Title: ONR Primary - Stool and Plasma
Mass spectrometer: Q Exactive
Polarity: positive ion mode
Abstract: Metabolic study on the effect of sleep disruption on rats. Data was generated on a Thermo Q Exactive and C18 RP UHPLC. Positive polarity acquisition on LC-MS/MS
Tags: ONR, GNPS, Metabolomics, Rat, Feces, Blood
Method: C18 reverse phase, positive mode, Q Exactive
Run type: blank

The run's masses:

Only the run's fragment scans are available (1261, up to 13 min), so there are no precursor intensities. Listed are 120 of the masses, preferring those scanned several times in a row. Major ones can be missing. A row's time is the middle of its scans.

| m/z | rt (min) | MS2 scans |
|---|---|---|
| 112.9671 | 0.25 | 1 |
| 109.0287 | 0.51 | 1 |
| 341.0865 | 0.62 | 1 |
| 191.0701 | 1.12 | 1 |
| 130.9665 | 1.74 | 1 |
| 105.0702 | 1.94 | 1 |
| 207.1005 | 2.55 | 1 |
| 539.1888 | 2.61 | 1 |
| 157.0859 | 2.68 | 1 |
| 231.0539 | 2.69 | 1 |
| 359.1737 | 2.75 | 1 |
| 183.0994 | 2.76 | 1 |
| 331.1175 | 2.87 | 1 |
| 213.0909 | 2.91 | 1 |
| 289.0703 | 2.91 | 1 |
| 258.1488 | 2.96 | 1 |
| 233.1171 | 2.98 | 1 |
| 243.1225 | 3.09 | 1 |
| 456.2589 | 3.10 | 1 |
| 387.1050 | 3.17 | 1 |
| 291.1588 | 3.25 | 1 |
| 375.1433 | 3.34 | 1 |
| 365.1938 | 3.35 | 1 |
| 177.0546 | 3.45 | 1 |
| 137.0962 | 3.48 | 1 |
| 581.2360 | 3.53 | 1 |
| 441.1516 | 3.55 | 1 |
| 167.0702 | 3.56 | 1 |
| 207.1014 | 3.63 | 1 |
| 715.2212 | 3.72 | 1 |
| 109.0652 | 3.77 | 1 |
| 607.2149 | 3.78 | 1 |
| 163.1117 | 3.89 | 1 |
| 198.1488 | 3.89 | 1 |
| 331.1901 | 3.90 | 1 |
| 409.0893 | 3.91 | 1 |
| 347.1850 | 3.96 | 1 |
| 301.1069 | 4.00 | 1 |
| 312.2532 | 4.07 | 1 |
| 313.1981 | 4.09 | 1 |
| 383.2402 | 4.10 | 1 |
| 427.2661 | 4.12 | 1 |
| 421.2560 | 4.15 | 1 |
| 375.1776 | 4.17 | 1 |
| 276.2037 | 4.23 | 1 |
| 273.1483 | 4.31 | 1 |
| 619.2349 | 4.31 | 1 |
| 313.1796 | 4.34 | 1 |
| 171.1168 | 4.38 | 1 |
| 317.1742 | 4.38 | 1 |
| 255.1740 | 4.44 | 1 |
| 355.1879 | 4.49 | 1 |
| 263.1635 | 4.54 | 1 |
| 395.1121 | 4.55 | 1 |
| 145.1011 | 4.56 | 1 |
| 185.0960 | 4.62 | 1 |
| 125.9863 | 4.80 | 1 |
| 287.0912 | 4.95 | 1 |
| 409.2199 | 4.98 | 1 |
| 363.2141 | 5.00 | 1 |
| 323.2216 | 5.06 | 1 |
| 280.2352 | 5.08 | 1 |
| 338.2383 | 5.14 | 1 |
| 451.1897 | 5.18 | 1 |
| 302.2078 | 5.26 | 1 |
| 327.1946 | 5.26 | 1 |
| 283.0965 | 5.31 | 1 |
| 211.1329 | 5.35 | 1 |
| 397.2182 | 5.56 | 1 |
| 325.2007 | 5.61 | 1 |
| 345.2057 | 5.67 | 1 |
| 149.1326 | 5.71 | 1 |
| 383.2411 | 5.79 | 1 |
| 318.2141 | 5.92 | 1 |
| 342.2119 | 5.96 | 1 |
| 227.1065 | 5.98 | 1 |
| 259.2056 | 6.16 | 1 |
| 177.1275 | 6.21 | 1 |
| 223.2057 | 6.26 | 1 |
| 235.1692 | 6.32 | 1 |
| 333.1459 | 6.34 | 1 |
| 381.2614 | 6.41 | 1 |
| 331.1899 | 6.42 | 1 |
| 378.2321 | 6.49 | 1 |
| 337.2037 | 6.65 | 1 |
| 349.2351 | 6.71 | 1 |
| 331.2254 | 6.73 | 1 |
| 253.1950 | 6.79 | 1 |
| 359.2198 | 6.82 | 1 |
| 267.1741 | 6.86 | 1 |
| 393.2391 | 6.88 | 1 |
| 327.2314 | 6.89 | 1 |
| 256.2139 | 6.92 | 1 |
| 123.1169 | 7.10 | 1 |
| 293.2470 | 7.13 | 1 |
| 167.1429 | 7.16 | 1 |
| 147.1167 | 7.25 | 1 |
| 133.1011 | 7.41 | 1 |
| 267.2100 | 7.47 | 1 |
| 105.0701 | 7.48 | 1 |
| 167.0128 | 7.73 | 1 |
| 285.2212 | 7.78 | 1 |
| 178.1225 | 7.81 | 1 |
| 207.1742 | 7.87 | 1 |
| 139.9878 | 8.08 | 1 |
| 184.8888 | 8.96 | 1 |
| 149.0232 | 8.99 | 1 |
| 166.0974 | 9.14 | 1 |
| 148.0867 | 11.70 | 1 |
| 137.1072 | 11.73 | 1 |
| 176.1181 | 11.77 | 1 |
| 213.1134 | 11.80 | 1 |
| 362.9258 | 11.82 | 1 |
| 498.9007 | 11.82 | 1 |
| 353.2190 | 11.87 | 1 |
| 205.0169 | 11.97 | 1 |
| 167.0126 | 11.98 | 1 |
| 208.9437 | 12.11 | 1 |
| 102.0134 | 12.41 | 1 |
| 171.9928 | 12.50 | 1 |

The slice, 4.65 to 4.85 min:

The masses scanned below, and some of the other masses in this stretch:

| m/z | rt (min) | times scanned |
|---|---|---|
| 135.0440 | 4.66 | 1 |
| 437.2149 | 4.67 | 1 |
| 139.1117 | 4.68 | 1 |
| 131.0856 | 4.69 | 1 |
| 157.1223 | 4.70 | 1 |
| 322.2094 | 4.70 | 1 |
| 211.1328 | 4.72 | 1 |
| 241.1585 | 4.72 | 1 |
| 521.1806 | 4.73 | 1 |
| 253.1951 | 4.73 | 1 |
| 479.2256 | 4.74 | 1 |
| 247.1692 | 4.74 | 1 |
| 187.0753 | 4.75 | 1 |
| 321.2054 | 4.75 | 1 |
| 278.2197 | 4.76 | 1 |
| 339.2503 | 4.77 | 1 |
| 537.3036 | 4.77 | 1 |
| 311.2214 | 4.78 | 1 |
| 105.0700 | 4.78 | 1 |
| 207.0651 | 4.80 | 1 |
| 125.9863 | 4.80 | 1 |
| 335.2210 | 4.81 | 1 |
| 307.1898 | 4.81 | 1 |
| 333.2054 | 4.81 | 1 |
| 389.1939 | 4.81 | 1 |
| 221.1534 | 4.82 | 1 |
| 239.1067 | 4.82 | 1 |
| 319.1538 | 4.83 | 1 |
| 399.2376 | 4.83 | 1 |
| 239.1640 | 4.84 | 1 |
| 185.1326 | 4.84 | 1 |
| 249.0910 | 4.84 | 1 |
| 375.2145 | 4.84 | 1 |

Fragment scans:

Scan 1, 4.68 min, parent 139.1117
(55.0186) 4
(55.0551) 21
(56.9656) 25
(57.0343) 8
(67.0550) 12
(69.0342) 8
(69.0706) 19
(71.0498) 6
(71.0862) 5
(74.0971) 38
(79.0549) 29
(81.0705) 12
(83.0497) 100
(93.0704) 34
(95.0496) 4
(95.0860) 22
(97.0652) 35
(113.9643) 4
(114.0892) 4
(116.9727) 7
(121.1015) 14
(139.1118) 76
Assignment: Likely formula C9H14O ([M+H]+, ion C9H15O+). Estimated probability 0.71.
Structure candidates for C9H14O [M+H]+, most likely first:
2,4-Nonadienal, CCCCC=CC=CC=O, p=28%
7-methylocta-2,4-dienal, CC(C)CC=CC=CC=O, p=3%
other, p=69%
Peak assignments:
139.1118 C9H15O+ precursor
121.1015 C9H13+ (loss of H2O)
97.0652 C6H9O+ (loss of C3H6)
95.0860 C7H11+ (loss of C2H4O)
93.0704 C7H9+ (loss of C2H6O)
83.0497 C5H7O+ (loss of C4H8)
81.0705 C6H9+ (loss of C3H6O)
79.0549 C6H7+ (loss of C3H8O)
71.0862 C5H11+ (loss of C4H4O)
71.0498 C4H7O+ (loss of C5H8)
69.0706 C5H9+ (loss of C4H6O)
69.0342 C4H5O+ (loss of C5H10)
67.0550 C5H7+ (loss of C4H8O)
57.0343 C3H5O+ (loss of C6H10)
55.0551 C4H7+ (loss of C5H8O)
55.0186 C3H3O+ (loss of C6H12)

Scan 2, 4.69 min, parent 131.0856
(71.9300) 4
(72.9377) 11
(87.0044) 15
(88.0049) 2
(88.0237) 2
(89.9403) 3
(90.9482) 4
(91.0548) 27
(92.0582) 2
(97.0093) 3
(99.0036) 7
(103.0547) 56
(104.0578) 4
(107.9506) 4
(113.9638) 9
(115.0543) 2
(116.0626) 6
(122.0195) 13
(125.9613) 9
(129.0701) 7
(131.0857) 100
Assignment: Best ion formula, uncertain: C10H11+. Estimated probability 0.64.
Peak assignments:
131.0857 C10H11+ precursor
116.0626 C9H8+•
103.0547 C8H7+ (loss of C2H4)
91.0548 C7H7+ (loss of C3H4)

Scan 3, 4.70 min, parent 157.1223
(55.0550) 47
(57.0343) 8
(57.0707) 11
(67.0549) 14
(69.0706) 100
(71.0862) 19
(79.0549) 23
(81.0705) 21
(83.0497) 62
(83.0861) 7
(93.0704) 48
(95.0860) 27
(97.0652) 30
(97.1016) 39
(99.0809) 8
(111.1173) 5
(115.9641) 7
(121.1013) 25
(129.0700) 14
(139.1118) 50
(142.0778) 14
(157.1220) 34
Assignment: Likely formula C9H16O2 ([M+H]+, ion C9H17O2+). Estimated probability 0.93.
Structure candidates for C9H16O2 [M+H]+, most likely first:
Hept-trans-2-en-1-yl acetate, CCCCC=CCOC(C)=O, p=7%
hex-2-en-1-yl propanoate, CCCC=CCOC(=O)CC, p=6%
Delta-nonalactone, CCCCC1CCCC(=O)O1, p=4%
Allyl hexanoate, C=CCOC(=O)CCCCC, p=3%
other, p=80%
Peak assignments:
157.1220 C9H17O2+ precursor
139.1118 C9H15O+ (loss of H2O)
121.1013 C9H13+ (loss of 2 H2O)
111.1173 C8H15+ (loss of CH2O2)
99.0809 C6H11O+ (loss of C3H6O)
97.1016 C7H13+ (loss of C2H4O2)
97.0652 C6H9O+ (loss of C3H8O)
95.0860 C7H11+ (loss of C2H6O2)
93.0704 C7H9+
83.0861 C6H11+ (loss of C3H6O2)
83.0497 C5H7O+ (loss of C4H10O)
81.0705 C6H9+ (loss of C3H8O2)
79.0549 C6H7+
71.0862 C5H11+ (loss of C4H6O2)
69.0706 C5H9+ (loss of C4H8O2)
67.0549 C5H7+ (loss of C4H10O2)
57.0707 C4H9+ (loss of C5H8O2)
57.0343 C3H5O+ (loss of C6H12O)
55.0550 C4H7+ (loss of C5H10O2)

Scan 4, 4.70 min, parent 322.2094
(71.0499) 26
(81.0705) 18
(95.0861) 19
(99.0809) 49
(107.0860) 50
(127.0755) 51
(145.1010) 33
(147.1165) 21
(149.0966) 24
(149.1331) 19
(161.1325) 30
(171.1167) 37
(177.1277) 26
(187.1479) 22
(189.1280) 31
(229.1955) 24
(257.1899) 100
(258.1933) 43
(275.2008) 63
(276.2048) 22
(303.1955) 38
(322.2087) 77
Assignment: Likely formula C19H28O4 ([M+H]+, ion C19H29O4+). The selected precursor is its M+1 isotope peak. Estimated probability 0.77.

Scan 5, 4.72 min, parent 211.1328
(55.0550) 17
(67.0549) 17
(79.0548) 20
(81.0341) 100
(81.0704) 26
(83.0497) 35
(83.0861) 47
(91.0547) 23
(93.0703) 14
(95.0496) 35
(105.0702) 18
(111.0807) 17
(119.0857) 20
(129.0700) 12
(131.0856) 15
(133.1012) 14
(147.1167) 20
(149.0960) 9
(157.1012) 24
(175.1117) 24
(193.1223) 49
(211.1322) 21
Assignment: Composition C12H19O3+; not identified further. Estimated probability 1.00.
Peak assignments:
211.1322 C12H19O3+ precursor
193.1223 C12H17O2+ (loss of H2O)
175.1117 C12H15O+ (loss of 2 H2O)
157.1012 C12H13+ (loss of 3 H2O)
149.0960 C10H13O+ (loss of C2H6O2)
147.1167 C11H15+ (loss of CH2O2 + H2O)
133.1012 C10H13+ (loss of C2H6O3)
131.0856 C10H11+
129.0700 C10H9+
119.0857 C9H11+ (loss of C3H8O3)
111.0807 C7H11O+ (loss of C5H8O2)
105.0702 C8H9+ (loss of C4H10O3)
95.0496 C6H7O+ (loss of C6H12O2)
93.0703 C7H9+ (loss of C5H10O3)
91.0547 C7H7+ (loss of C5H12O3)
83.0861 C6H11+ (loss of C6H8O3)
83.0497 C5H7O+ (loss of C7H12O2)
81.0704 C6H9+ (loss of C6H10O3)
81.0341 C5H5O+ (loss of C7H14O2)
79.0548 C6H7+ (loss of C6H12O3)
67.0549 C5H7+ (loss of C7H12O3)
55.0550 C4H7+ (loss of C8H12O3)

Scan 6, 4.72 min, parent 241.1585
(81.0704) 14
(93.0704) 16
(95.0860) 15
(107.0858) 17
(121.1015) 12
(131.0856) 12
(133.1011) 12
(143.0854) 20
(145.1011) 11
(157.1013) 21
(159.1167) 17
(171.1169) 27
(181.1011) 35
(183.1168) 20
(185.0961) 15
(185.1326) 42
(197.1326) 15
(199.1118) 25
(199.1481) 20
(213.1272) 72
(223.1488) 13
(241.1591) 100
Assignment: Composition C17H21O+; not identified further. Estimated probability 1.00.
Peak assignments:
241.1591 C17H21O+ precursor
223.1488 C17H19+ (loss of H2O)
213.1272 C15H17O+ (loss of C2H4)
199.1481 C15H19+ (loss of C2H2O)
199.1118 C14H15O+ (loss of C3H6)
197.1326 C15H17+ (loss of C2H4O)
185.1326 C14H17+ (loss of C3H4O)
185.0961 C13H13O+ (loss of C4H8)
183.1168 C14H15+ (loss of C3H6O)
181.1011 C14H13+ (loss of C3H8O)
171.1169 C13H15+ (loss of C4H6O)
159.1167 C12H15+ (loss of C5H6O)
157.1013 C12H13+ (loss of C5H8O)
145.1011 C11H13+ (loss of C6H8O)
143.0854 C11H11+ (loss of C6H10O)
133.1011 C10H13+ (loss of C7H8O)
131.0856 C10H11+ (loss of C7H10O)
121.1015 C9H13+ (loss of C8H8O)
107.0858 C8H11+ (loss of C9H10O)
95.0860 C7H11+ (loss of C10H10O)
93.0704 C7H9+ (loss of C10H12O)
81.0704 C6H9+ (loss of C11H12O)

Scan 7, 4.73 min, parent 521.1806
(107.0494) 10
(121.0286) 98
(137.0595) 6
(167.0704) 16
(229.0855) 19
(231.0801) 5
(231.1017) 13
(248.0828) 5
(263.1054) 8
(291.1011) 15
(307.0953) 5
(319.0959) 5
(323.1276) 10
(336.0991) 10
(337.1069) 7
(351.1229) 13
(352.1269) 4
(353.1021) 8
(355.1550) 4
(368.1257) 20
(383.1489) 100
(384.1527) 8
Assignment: Composition C29H29O9+; not identified further. Estimated probability 0.93.
Peak assignments:
383.1489 C22H23O6+ (loss of C7H6O3)
368.1257 C21H20O6+•
355.1550 C21H23O5+ (loss of C8H6O4)
353.1021 C20H17O6+ (loss of C9H12O3)
351.1229 C21H19O5+ (loss of C8H10O4)
337.1069 C20H17O5+ (loss of C9H12O4)
323.1276 C20H19O4+ (loss of C9H10O5)
231.1017 C14H15O3+
231.0801 C17H11O+
229.0855 C14H13O3+
167.0704 C9H11O3+
137.0595 C8H9O2+
121.0286 C7H5O2+
107.0494 C7H7O+

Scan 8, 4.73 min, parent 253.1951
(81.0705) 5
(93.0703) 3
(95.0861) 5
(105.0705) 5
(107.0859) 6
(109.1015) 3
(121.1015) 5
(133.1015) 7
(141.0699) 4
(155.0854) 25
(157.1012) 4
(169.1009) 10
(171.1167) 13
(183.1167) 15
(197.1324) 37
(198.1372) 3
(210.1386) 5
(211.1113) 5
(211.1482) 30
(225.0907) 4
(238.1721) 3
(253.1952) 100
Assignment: Composition C19H25+; not identified further. Estimated probability 1.00.
Peak assignments:
253.1952 C19H25+ precursor
211.1482 C16H19+ (loss of C3H6)
197.1324 C15H17+ (loss of C4H8)
183.1167 C14H15+ (loss of C5H10)
171.1167 C13H15+ (loss of C6H10)
169.1009 C13H13+ (loss of C6H12)
157.1012 C12H13+ (loss of C7H12)
155.0854 C12H11+ (loss of C7H14)
141.0699 C11H9+ (loss of C8H16)
133.1015 C10H13+ (loss of C9H12)
121.1015 C9H13+ (loss of C10H12)
109.1015 C8H13+ (loss of C11H12)
107.0859 C8H11+ (loss of C11H14)
105.0705 C8H9+ (loss of C11H16)
95.0861 C7H11+ (loss of C12H14)
93.0703 C7H9+ (loss of C12H16)
81.0705 C6H9+ (loss of C13H16)

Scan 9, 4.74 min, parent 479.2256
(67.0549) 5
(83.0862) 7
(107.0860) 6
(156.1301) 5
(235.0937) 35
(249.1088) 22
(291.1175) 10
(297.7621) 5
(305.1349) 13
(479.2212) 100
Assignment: Small ions: 107.0860 C8H11+, 83.0862 C6H11+, 67.0549 C5H7+.

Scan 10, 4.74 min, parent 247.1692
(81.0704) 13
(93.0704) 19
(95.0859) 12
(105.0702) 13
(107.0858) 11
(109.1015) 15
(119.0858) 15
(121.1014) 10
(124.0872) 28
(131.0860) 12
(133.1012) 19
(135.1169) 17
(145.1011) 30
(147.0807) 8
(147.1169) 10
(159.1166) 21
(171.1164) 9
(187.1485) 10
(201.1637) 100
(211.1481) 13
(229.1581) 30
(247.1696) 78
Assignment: Composition C16H23O2+; not identified further. Estimated probability 1.00.
Peak assignments:
247.1696 C16H23O2+ precursor
211.1481 C16H19+ (loss of 2 H2O)
201.1637 C15H21+ (loss of CH2O2)
187.1485 C14H19+ (loss of C2H4O2)
171.1164 C13H15+ (loss of C3H8O2)
159.1166 C12H15+ (loss of C4H8O2)
147.1169 C11H15+ (loss of C5H8O2)
147.0807 C10H11O+ (loss of C6H12O)
145.1011 C11H13+ (loss of C5H10O2)
135.1169 C10H15+ (loss of C6H8O2)
133.1012 C10H13+ (loss of C6H10O2)
131.0860 C10H11+ (loss of C6H12O2)
121.1014 C9H13+ (loss of C7H10O2)
119.0858 C9H11+ (loss of C7H12O2)
109.1015 C8H13+ (loss of C8H10O2)
107.0858 C8H11+ (loss of C8H12O2)
105.0702 C8H9+ (loss of C8H14O2)
95.0859 C7H11+ (loss of C9H12O2)
93.0704 C7H9+ (loss of C9H14O2)
81.0704 C6H9+ (loss of C10H14O2)

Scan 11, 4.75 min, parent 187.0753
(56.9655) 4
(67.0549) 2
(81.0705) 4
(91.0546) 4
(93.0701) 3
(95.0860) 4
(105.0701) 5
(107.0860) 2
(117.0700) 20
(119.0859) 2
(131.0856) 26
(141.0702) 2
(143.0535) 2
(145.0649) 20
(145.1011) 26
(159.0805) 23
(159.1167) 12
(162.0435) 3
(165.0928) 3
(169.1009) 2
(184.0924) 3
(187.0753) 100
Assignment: Composition C12H11O2+; not identified further. Estimated probability 1.00.
Peak assignments:
187.0753 C12H11O2+ precursor
159.0805 C11H11O+ (loss of CO)
145.0649 C10H9O+ (loss of C2H2O)
141.0702 C11H9+ (loss of CH2O2)
131.0856 C10H11+ (loss of C2O2)
117.0700 C9H9+ (loss of C3H2O2)
105.0701 C8H9+ (loss of C4H2O2)
91.0546 C7H7+ (loss of C5H4O2)
67.0549 C5H7+ (loss of C7H4O2)

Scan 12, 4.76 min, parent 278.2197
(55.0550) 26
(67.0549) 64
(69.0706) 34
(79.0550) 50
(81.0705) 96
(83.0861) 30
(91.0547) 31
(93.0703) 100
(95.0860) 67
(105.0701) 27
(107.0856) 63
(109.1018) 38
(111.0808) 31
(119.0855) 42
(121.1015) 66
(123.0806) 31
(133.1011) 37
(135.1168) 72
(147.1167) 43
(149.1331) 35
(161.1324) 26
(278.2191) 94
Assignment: Small ions: 111.0808 C7H11O+, 109.1018 C8H13+, 95.0860 C7H11+, 83.0861 C6H11+, 81.0705 C6H9+, 69.0706 C5H9+, 67.0549 C5H7+.

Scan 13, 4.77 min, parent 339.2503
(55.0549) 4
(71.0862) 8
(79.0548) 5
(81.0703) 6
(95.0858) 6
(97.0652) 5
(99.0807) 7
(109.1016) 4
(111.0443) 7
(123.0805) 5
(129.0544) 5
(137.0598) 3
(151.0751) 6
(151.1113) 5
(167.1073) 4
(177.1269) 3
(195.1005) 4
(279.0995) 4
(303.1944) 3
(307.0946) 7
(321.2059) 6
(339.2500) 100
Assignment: Small ions: 123.0805 C8H11O+, 111.0443 C6H7O2+, 109.1016 C8H13+, 99.0807 C6H11O+, 97.0652 C6H9O+, 95.0858 C7H11+, 81.0703 C6H9+, 79.0548 C6H7+, 71.0862 C5H11+, 55.0549 C4H7+.

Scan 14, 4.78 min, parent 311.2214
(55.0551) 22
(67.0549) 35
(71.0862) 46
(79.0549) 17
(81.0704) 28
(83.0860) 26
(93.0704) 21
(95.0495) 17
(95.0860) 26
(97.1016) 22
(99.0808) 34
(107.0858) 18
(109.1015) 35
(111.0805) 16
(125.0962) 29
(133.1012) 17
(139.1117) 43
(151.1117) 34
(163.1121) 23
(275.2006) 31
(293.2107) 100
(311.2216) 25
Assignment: Composition C18H31O4+; not identified further. Estimated probability 1.00.
Peak assignments:
311.2216 C18H31O4+ precursor
275.2006 C18H27O2+ (loss of 2 H2O)
163.1121 C11H15O+ (loss of C7H16O3)
151.1117 C10H15O+ (loss of C8H16O3)
139.1117 C9H15O+ (loss of C9H16O3)
133.1012 C10H13+ (loss of C8H18O4)
125.0962 C8H13O+ (loss of C10H18O3)
111.0805 C7H11O+
109.1015 C8H13+
107.0858 C8H11+
99.0808 C6H11O+
97.1016 C7H13+
95.0860 C7H11+
95.0495 C6H7O+
93.0704 C7H9+
83.0860 C6H11+
81.0704 C6H9+
79.0549 C6H7+
71.0862 C5H11+
67.0549 C5H7+
55.0551 C4H7+

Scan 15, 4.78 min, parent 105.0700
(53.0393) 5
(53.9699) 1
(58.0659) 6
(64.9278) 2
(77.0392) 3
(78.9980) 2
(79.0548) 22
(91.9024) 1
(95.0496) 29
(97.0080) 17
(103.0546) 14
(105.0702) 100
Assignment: Composition C8H9+; not identified further.

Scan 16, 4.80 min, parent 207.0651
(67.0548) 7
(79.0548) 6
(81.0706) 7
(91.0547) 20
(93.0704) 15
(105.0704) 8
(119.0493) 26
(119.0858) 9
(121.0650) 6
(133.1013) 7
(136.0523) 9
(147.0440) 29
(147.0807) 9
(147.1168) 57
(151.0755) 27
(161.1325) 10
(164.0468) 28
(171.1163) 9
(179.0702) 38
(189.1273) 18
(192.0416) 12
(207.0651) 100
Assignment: Composition C11H11O4+; not identified further. Estimated probability 1.00.
Peak assignments:
207.0651 C11H11O4+ precursor
192.0416 C10H8O4+•
179.0702 C10H11O3+ (loss of CO)
164.0468 C9H8O3+•
151.0755 C9H11O2+ (loss of C2O2)
147.0440 C9H7O2+ (loss of C2H4O2)
136.0523 C8H8O2+•
121.0650 C8H9O+ (loss of C3H2O3)
119.0858 C9H11+ (loss of C2O4)
119.0493 C8H7O+ (loss of C3H4O3)
105.0704 C8H9+ (loss of C3H2O4)
93.0704 C7H9+ (loss of C4H2O4)
91.0547 C7H7+ (loss of C4H4O4)
79.0548 C6H7+ (loss of C5H4O4)
67.0548 C5H7+ (loss of C6H4O4)

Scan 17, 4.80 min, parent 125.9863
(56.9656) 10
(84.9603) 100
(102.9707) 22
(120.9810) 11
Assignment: Probably not a sample metabolite as such: calcium adduct ion, CaC3H4NO2+. Estimated probability 0.65.

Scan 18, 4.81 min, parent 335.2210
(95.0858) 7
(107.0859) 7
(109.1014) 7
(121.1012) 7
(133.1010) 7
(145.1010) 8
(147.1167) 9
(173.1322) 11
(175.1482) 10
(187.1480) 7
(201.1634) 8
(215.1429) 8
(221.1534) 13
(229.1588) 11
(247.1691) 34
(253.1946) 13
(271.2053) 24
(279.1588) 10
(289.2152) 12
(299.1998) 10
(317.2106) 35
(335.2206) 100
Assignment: Likely formula C20H30O4 ([M+H]+, ion C20H31O4+). Estimated probability 0.93.
Structure candidates for C20H30O4 [M+H]+, most likely first:
C=CC1(C)CC(O)C2(CCC3C(C)(C(=O)O)CCCC3(C)C2=O)C1, p=9%
8alpha-8-Hydroxy-12-oxo-13-abieten-18-oic acid, CC(C)C1=CC2(O)CCC3C(C)(C(=O)O)CCCC3(C)C2CC1=O, p=7%
other, p=84%
Peak assignments:
335.2206 C20H31O4+ precursor
279.1588 C16H23O4+ (loss of C4H8)
247.1691 C16H23O2+ (loss of C4H8O2)
229.1588 C16H21O+ (loss of C4H10O3)
221.1534 C14H21O2+ (loss of C6H10O2)
215.1429 C15H19O+ (loss of C5H12O3)
201.1634 C15H21+ (loss of C5H10O4)
187.1480 C14H19+ (loss of C6H12O4)
175.1482 C13H19+ (loss of C7H12O4)
173.1322 C13H17+ (loss of C7H14O4)
147.1167 C11H15+ (loss of C9H16O4)
145.1010 C11H13+ (loss of C9H18O4)
133.1010 C10H13+
121.1012 C9H13+
109.1014 C8H13+
107.0859 C8H11+
95.0858 C7H11+

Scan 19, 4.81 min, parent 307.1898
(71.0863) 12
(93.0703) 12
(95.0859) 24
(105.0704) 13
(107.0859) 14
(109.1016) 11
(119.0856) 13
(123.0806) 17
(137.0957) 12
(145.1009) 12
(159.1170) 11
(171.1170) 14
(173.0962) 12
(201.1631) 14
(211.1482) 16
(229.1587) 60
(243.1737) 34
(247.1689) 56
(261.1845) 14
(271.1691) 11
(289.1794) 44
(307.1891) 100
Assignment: Neutral losses: H2O to 289.1794, CH2O2 to 261.1845, C2H4O2 to 247.1689, CH2O2 + H2O to 243.1737. Small ions: 171.1170 C13H15+, 159.1170 C12H15+, 123.0806 C8H11O+, 119.0856 C9H11+, 109.1016 C8H13+, 107.0859 C8H11+, 105.0704 C8H9+, 95.0859 C7H11+, 93.0703 C7H9+.

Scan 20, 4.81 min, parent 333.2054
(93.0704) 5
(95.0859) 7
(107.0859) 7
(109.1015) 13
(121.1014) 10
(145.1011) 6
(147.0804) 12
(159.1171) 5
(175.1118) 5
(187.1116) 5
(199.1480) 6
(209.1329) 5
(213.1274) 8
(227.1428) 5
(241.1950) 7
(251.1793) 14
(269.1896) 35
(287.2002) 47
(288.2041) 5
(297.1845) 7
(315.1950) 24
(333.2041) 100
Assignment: Neutral losses: H2O to 315.1950, 2 H2O to 297.1845, CH2O2 to 287.2002, CH2O2 + H2O to 269.1896. Small ions: 159.1171 C12H15+, 147.0804 C10H11O+, 145.1011 C11H13+, 121.1014 C9H13+, 109.1015 C8H13+, 107.0859 C8H11+, 95.0859 C7H11+, 93.0704 C7H9+.

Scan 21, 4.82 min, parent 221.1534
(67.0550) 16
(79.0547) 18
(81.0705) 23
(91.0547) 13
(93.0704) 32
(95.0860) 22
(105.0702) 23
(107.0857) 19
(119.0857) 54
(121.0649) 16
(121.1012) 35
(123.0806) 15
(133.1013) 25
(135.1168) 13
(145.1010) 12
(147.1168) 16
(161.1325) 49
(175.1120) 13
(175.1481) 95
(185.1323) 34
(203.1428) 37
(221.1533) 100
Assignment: Composition C14H21O2+; not identified further. Estimated probability 1.00.
Peak assignments:
221.1533 C14H21O2+ precursor
203.1428 C14H19O+ (loss of H2O)
185.1323 C14H17+ (loss of 2 H2O)
175.1481 C13H19+ (loss of CH2O2)
175.1120 C12H15O+ (loss of C2H6O)
161.1325 C12H17+ (loss of C2H4O2)
147.1168 C11H15+ (loss of C3H6O2)
145.1010 C11H13+ (loss of C3H8O2)
135.1168 C10H15+ (loss of C4H6O2)
133.1013 C10H13+ (loss of C4H8O2)
123.0806 C8H11O+ (loss of C6H10O)
121.1012 C9H13+ (loss of C5H8O2)
121.0649 C8H9O+ (loss of C6H12O)
119.0857 C9H11+ (loss of C5H10O2)
107.0857 C8H11+ (loss of C6H10O2)
105.0702 C8H9+ (loss of C6H12O2)
95.0860 C7H11+ (loss of C7H10O2)
93.0704 C7H9+ (loss of C7H12O2)
91.0547 C7H7+ (loss of C7H14O2)
81.0705 C6H9+ (loss of C8H12O2)
79.0547 C6H7+ (loss of C8H14O2)
67.0550 C5H7+ (loss of C9H14O2)

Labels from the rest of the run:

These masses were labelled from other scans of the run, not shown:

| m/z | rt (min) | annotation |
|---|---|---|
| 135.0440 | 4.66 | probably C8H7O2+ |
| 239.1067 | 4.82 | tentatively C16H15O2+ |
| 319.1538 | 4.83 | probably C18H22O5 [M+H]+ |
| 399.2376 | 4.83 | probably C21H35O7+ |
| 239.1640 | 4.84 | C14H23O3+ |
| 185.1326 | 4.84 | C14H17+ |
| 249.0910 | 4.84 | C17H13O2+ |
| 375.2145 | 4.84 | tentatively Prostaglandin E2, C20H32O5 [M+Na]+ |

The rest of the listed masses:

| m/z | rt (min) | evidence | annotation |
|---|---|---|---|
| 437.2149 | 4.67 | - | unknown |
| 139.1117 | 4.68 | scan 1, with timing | probably [M+H-H2O]+ of the molecule that gives 157.1223 (C9H16O2) |
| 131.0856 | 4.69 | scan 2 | tentatively C10H11+, in a PEG-type series, so probably a contaminant |
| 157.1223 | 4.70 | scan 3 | probably C9H16O2 [M+H]+ |
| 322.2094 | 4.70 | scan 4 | perhaps an isotope peak of C19H29O4+ |
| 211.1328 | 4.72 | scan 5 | C12H19O3+ |
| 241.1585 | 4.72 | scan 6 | C17H21O+ |
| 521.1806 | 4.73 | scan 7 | C29H29O9+ |
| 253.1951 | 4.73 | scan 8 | C19H25+ |
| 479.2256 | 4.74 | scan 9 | unknown |
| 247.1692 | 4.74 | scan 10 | C16H23O2+ |
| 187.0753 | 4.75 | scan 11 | C12H11O2+ |
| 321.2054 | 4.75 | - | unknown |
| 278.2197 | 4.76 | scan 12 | unknown |
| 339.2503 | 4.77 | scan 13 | unknown |
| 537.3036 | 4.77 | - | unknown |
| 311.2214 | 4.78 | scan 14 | C18H31O4+ |
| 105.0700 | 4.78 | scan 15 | probably C8H9+ |
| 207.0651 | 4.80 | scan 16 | C11H11O4+ |
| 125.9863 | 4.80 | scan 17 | probably a calcium adduct ion |
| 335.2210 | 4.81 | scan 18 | probably C20H30O4 [M+H]+ |
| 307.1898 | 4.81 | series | probably a PEG-type polymer or detergent, one of a series 44.026 Da apart in neutral mass |
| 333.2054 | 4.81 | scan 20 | unknown |
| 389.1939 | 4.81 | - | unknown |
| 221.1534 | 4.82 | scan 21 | C14H21O2+ |

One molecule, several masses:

- At 4.70 min, 2 masses probably come from one molecule, C9H16O2: 157.1223 [M+H]+ and 139.1117 [M+H-H2O]+.